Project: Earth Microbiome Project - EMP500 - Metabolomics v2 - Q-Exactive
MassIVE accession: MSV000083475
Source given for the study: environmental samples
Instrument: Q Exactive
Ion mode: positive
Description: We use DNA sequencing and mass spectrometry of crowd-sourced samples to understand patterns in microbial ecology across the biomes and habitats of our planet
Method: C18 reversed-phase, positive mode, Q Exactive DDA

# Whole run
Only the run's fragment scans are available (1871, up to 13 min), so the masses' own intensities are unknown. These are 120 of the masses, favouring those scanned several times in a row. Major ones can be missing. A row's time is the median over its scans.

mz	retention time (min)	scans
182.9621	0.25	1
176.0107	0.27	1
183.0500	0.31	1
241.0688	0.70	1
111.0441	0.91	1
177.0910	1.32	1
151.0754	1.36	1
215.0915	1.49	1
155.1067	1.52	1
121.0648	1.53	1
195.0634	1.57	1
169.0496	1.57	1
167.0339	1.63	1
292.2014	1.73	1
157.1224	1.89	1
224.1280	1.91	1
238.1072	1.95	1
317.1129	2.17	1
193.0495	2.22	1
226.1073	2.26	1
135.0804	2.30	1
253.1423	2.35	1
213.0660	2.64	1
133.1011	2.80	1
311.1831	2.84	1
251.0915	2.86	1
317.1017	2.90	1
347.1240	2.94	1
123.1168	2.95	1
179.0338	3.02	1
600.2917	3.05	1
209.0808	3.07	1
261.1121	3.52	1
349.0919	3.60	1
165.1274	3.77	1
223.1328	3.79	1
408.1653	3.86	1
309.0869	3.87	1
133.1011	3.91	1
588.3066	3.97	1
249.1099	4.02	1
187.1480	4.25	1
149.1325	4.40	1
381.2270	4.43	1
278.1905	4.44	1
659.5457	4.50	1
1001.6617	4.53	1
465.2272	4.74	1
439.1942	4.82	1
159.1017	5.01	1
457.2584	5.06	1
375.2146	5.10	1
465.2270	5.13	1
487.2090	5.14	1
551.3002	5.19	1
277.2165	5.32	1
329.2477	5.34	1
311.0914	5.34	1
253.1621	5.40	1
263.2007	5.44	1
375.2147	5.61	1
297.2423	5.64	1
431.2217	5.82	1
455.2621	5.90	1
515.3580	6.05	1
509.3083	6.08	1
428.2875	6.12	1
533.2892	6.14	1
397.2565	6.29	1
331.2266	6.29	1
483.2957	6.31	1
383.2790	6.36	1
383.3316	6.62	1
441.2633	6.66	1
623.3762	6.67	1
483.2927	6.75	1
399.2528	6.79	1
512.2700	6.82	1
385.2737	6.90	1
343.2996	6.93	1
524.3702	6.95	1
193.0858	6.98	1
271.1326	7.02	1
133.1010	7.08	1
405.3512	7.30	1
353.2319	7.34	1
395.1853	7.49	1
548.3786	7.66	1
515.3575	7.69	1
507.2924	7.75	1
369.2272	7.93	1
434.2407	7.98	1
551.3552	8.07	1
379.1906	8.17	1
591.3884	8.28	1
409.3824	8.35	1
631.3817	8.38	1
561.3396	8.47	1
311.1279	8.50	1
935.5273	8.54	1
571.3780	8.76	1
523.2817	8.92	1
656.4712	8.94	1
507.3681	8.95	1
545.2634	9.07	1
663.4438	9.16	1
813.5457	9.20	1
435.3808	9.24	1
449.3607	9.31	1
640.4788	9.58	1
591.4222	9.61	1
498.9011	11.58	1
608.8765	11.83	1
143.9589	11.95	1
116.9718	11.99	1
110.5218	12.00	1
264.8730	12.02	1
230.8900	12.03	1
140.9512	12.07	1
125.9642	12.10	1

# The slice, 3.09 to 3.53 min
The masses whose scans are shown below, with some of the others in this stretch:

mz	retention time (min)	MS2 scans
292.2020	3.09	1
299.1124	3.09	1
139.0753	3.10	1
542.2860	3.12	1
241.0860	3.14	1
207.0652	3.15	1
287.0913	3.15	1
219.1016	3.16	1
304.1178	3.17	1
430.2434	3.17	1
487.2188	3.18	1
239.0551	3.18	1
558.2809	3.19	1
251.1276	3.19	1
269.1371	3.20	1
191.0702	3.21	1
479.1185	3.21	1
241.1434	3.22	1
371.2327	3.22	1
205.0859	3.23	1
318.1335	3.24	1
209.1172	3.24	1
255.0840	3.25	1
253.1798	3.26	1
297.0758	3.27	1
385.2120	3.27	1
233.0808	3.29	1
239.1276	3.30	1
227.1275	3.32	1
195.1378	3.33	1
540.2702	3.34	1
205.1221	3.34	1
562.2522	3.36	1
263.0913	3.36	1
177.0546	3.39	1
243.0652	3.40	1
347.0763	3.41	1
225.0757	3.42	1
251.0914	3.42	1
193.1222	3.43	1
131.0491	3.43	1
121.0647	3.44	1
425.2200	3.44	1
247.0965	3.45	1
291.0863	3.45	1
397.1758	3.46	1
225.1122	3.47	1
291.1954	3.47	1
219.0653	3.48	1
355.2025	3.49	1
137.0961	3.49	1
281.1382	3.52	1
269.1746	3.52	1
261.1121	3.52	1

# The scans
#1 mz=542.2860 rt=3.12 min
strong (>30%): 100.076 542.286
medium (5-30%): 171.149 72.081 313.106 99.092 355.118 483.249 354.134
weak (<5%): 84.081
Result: Fragments: 171.149 C9H19N2O+, 100.076 C5H10NO+, 72.081 C4H10N+. C29H40N3O7+; most likely C29H39N3O7 as [M+H]+. No structure assigned.

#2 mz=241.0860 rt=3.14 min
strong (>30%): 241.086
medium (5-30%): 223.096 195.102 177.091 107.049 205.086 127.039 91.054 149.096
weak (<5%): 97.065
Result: Fragments: 127.039 C6H7O3+, 107.049 C7H7O+, 91.054 C7H7+. Ion formula probably C15H13O3+.

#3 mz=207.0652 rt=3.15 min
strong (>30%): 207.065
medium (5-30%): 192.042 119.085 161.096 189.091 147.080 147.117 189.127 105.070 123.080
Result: Assigned ions: 123.080 C8H11O+, 119.085 C9H11+, 105.070 C8H9+. C11H11O4+; most likely C11H10O4 as [M+H]+. No structure assigned.

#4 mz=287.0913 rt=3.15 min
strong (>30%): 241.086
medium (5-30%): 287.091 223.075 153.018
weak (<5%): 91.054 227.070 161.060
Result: Fragments: 241.086 C15H13O3+, 227.070 C14H11O3+, 223.075 C15H11O2+, 91.054 C7H7+. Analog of Isoxepac (O=C(O)Cc1ccc2c(c1)C(=O)c1ccccc1CO2); mass difference +18.0106, +H2O. That gives C16H15O5+. Likely change: water added: a hydrated form, or a less dehydrated ion of the same compound. The link is tentative.

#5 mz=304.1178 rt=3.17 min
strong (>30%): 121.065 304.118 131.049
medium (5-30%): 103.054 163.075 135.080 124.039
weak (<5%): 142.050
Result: Fragment formulas: 163.075 C10H11O2+, 135.080 C9H11O+, 131.049 C9H7O+, 124.039 C6H6NO2+, 121.065 C8H9O+, 103.054 C8H7+. Ion formula C16H18NO5+; adduct and structure open. Class: Carboxylic acids and derivatives.

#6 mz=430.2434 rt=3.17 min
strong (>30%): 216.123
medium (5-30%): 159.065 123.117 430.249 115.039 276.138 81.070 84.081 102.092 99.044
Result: Peaks explained: 216.123 C10H18NO4+, 159.065 C7H11O4+. [M+H]+ of C21H35NO8, probably COC(=O)CCC(=O)OCCN1C(C)(C)CC(OC(=O)CCC(=O)OC)CC1(C)C.
Candidates for C21H35NO8 [M+H]+, with the chance of each:
  76% COC(=O)CCC(=O)OCCN1C(C)(C)CC(OC(=O)CCC(=O)OC)CC1(C)C
  24% something else

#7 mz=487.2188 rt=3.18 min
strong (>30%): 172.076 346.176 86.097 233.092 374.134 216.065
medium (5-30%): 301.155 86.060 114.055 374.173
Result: Fragment formulas: 374.134 C18H20N3O6+, 346.176 C18H24N3O4+, 233.092 C12H13N2O3+, 216.065 C12H10NO3+, 172.076 C11H10NO+, 86.097 C5H12N+. Ion formula probably C24H31N4O7+.

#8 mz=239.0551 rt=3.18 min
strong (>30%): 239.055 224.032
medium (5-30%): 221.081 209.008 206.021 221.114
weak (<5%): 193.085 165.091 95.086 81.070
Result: Ion formula probably C11H11O6+.
Candidates for C11H10O6 [M+H]+, with the chance of each:
  19% 5,7-dihydroxy-2,6-dimethoxychromen-4-one, COc1cc(=O)c2c(O)c(OC)c(O)cc2o1
  7% 6,8-Dihydroxy-5,7-dimethoxycoumarin, COc1c(O)c(OC)c2ccc(=O)oc2c1O
  74% something else

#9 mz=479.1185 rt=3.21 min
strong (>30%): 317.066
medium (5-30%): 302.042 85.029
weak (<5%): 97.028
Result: Losses: C6H10O5 (an anhydrohexose) to 317.066. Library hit: Isorhamnetin-3-O-glucoside; C22H22O12; [M+H]+; COc1cc(-c2oc3cc(O)cc(O)c3c(=O)c2OC2OC(CO)C(O)C(O)C2O)ccc1O. The spectrum does not separate it from Rhamnetin 3-galactoside (COc1cc(O)c2c(=O)c(OC3OC(CO)C(O)C(O)C3O)c(-c3ccc(O)c(O)c3)oc2c1).

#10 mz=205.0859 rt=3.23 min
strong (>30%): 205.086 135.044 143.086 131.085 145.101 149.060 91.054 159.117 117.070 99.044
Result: Assigned product ions: 149.060 C9H9O2+, 143.086 C11H11+, 135.044 C8H7O2+, 131.085 C10H11+, 117.070 C9H9+, 91.054 C7H7+. Ion formula C12H13O3+; adduct and structure open.

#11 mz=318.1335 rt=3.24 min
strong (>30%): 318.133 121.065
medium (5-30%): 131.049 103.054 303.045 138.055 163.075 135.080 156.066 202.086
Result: C17H20NO5+; most likely C17H19NO5 as [M+H]+. No structure assigned.

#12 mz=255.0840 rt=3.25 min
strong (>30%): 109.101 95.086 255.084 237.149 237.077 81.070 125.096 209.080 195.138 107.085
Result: Ion formula probably C10H16NaO6+. The call may need more than this one scan.

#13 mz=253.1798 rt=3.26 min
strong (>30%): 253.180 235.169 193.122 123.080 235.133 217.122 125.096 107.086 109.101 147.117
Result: Peaks explained: 235.169 C15H23O2+, 193.122 C12H17O2+, 125.096 C8H13O+, 123.080 C8H11O+, 109.101 C8H13+, 107.086 C8H11+. Ion formula C15H25O3+; adduct and structure open.

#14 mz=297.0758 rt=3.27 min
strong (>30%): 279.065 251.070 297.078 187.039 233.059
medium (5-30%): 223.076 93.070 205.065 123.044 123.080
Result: Fragments: 279.065 C17H11O4+, 251.070 C16H11O3+, 233.059 C16H9O2+, 187.039 C11H7O3+. Ion formula C17H13O5+; adduct and structure open.

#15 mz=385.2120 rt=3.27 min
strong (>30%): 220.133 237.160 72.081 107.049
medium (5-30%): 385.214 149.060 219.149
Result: Ion formula C22H29N2O4+; adduct and structure open.

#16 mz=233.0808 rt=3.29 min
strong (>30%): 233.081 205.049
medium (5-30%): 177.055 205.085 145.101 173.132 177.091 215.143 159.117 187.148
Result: Ion formula C13H13O4+; adduct and structure open.
Candidates for C13H14O5 [M+H-H2O]+, with the chance of each:
  32% COc1cc(O)c2c(=O)oc(CC(C)O)cc2c1
  68% something else

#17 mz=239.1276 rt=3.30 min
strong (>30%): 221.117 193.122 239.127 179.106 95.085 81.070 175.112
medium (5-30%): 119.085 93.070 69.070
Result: Assigned product ions: 221.117 C13H17O3+, 193.122 C12H17O2+, 179.106 C11H15O2+, 175.112 C12H15O+, 95.085 C7H11+, 81.070 C6H9+. C13H19O4+; most likely C13H18O4 as [M+H]+. No structure assigned.

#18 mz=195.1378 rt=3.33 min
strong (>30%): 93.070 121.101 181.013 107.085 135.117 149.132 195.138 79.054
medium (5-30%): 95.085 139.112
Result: Assigned ions: 149.132 C11H17+, 135.117 C10H15+, 107.085 C8H11+, 93.070 C7H9+. Ion formula C12H19O2+; adduct and structure open.

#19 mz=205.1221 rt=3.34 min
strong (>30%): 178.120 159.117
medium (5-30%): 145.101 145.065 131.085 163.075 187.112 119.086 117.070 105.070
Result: Losses from the precursor: H2O to 187.112, C3H6 to 163.075, CH2O2 to 159.117, C2H4O2 to 145.101. Fragments with one fitting formula: 159.117 C12H15+, 145.101 C11H13+, 131.085 C10H11+, 119.086 C9H11+, 117.070 C9H9+. No confident formula. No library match.

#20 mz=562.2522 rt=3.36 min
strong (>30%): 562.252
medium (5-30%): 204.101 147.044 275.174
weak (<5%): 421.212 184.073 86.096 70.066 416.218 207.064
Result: C29H37N3NaO7+; most likely C29H37N3O7 as [M+Na]+. No structure assigned. Another ion of the same compound would help confirm this.

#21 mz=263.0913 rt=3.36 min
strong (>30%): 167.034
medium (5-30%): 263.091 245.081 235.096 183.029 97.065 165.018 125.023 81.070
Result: Peaks explained: 245.081 C14H13O4+, 235.096 C13H15O4+, 183.029 C8H7O5+, 167.034 C8H7O4+, 165.018 C8H5O4+, 97.065 C6H9O+. Ion formula C14H15O5+; adduct and structure open.

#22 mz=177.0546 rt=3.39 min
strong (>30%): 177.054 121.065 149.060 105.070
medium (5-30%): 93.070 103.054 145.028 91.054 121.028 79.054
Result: Assigned ions: 149.060 C9H9O2+, 121.065 C8H9O+, 105.070 C8H9+. Ion formula C10H9O3+; adduct and structure open.

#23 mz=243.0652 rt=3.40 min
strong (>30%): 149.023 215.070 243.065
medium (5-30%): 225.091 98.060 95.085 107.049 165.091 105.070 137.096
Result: Fragments: 215.070 C13H11O3+, 149.023 C8H5O3+. Ion formula C14H11O4+; adduct and structure open.

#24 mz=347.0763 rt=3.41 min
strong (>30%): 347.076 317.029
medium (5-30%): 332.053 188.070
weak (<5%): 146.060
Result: C17H15O8+; most likely C17H14O8 as [M+H]+. No structure assigned.

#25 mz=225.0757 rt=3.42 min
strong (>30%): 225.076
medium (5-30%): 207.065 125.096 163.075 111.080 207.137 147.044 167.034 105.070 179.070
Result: Peaks explained: 207.065 C11H11O4+, 163.075 C10H11O2+, 125.096 C8H13O+, 111.080 C7H11O+. C11H13O5+; most likely C11H12O5 as [M+H]+. No structure assigned.

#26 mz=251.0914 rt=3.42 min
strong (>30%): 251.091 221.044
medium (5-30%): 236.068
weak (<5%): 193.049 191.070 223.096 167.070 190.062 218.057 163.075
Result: Fragments: 223.096 C12H15O4+, 221.044 C11H9O5+, 193.049 C10H9O4+, 191.070 C11H11O3+, 167.070 C9H11O3+, 163.075 C10H11O2+. C13H15O5+; most likely C13H14O5 as [M+H]+. No structure assigned.

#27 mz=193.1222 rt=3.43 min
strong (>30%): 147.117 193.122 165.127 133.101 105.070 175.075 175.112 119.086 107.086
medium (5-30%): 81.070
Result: Assigned ions: 165.127 C11H17O+, 147.117 C11H15+, 133.101 C10H13+, 105.070 C8H9+. Ion formula C12H17O2+; adduct and structure open.

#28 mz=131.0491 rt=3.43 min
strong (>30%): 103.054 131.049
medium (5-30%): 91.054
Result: Ion formula C9H7O+; adduct and structure open.

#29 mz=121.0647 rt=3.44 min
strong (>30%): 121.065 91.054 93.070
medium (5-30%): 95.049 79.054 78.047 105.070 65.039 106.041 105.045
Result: Peaks explained: 95.049 C6H7O+, 93.070 C7H9+, 91.054 C7H7+, 79.054 C6H7+, 65.039 C5H5+. Ion formula C8H9O+; adduct and structure open. Class: Benzene and substituted derivatives.

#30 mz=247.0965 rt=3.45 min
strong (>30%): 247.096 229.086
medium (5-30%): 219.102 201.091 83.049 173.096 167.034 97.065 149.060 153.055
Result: Fragment formulas: 229.086 C14H13O3+, 219.102 C13H15O3+, 201.091 C13H13O2+, 83.049 C5H7O+. Ion formula C14H15O4+; adduct and structure open.

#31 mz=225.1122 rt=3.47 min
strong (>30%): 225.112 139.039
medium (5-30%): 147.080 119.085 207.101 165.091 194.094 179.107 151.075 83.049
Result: Ion formula C12H17O4+; adduct and structure open.

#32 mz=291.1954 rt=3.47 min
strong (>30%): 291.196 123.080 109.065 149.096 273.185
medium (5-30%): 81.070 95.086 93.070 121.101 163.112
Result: Peaks explained: 149.096 C10H13O+, 123.080 C8H11O+, 109.065 C7H9O+. Ion formula C18H27O3+; adduct and structure open.

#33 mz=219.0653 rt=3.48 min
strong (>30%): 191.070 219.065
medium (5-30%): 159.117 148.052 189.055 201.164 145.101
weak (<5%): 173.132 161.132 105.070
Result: Assigned ions: 191.070 C11H11O3+, 189.055 C11H9O3+, 105.070 C8H9+. Ion formula probably C12H11O4+.

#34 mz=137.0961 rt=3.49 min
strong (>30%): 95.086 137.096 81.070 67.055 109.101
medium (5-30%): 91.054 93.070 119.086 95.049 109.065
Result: Fragment formulas: 95.086 C7H11+, 81.070 C6H9+. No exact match. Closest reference: Myrtenal, CC1(C)C2CC=C(C=O)C1C2 ([M+H]+ 151.1117), shifted by -14.0157 (-CH2). So [M+H]+ of C9H12O. Likely change: one CH2 fewer (demethylated form or lower homolog). The link is tentative.

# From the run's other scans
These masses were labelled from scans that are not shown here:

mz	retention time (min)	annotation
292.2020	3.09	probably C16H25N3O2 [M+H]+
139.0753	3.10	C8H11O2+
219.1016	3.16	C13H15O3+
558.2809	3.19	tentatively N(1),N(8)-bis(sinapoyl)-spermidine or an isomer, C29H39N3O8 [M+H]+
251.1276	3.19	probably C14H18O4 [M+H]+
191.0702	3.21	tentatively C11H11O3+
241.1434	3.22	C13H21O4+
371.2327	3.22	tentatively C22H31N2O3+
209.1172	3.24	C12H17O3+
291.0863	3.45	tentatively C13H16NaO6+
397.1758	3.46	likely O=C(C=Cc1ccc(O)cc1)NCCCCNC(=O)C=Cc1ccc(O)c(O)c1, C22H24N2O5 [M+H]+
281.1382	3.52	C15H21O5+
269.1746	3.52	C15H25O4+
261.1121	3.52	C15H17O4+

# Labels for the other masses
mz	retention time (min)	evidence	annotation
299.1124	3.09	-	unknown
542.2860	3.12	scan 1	probably C29H39N3O7 [M+H]+
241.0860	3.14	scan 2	tentatively C15H13O3+
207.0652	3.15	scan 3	probably C11H10O4 [M+H]+
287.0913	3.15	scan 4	C16H15O5+
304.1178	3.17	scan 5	C16H18NO5+
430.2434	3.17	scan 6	likely COC(=O)CCC(=O)OCCN1C(C)(C)CC(OC(=O)CCC(=O)OC)CC1(C)C, C21H35NO8 [M+H]+, usually a lab contaminant
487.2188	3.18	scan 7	tentatively C24H31N4O7+
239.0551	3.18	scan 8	tentatively C11H11O6+
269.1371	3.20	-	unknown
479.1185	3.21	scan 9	putatively Isorhamnetin-3-O-glucoside or an isomer, C22H22O12 [M+H]+
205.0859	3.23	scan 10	C12H13O3+
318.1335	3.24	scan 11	probably C17H19NO5 [M+H]+
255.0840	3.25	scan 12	tentatively C10H16NaO6+
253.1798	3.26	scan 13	C15H25O3+
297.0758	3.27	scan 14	C17H13O5+
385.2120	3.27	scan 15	C22H29N2O4+
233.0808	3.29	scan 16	C13H13O4+
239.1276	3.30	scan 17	probably C13H18O4 [M+H]+
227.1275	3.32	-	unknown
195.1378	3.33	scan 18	C12H19O2+
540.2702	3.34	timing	probably [M+H]+ of the molecule that gives 562.2522 (C29H37N3O7)
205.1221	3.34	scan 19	unknown
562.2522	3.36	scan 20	probably C29H37N3O7 [M+Na]+
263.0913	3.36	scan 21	C14H15O5+
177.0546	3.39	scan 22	C10H9O3+
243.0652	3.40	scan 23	C14H11O4+
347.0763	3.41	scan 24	probably C17H14O8 [M+H]+
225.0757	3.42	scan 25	probably C11H12O5 [M+H]+
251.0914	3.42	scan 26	probably C13H14O5 [M+H]+
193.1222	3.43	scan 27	C12H17O2+
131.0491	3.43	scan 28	C9H7O+
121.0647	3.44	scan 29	C8H9O+
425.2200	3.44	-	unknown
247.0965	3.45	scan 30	C14H15O4+
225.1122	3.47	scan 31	C12H17O4+
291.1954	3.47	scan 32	C18H27O3+
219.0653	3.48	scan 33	tentatively C12H11O4+
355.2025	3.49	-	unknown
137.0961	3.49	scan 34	probably C9H12O [M+H]+

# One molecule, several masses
- At 3.36 min, 2 masses probably come from one molecule, C29H37N3O7: 562.2522 [M+Na]+ and 540.2702 [M+H]+.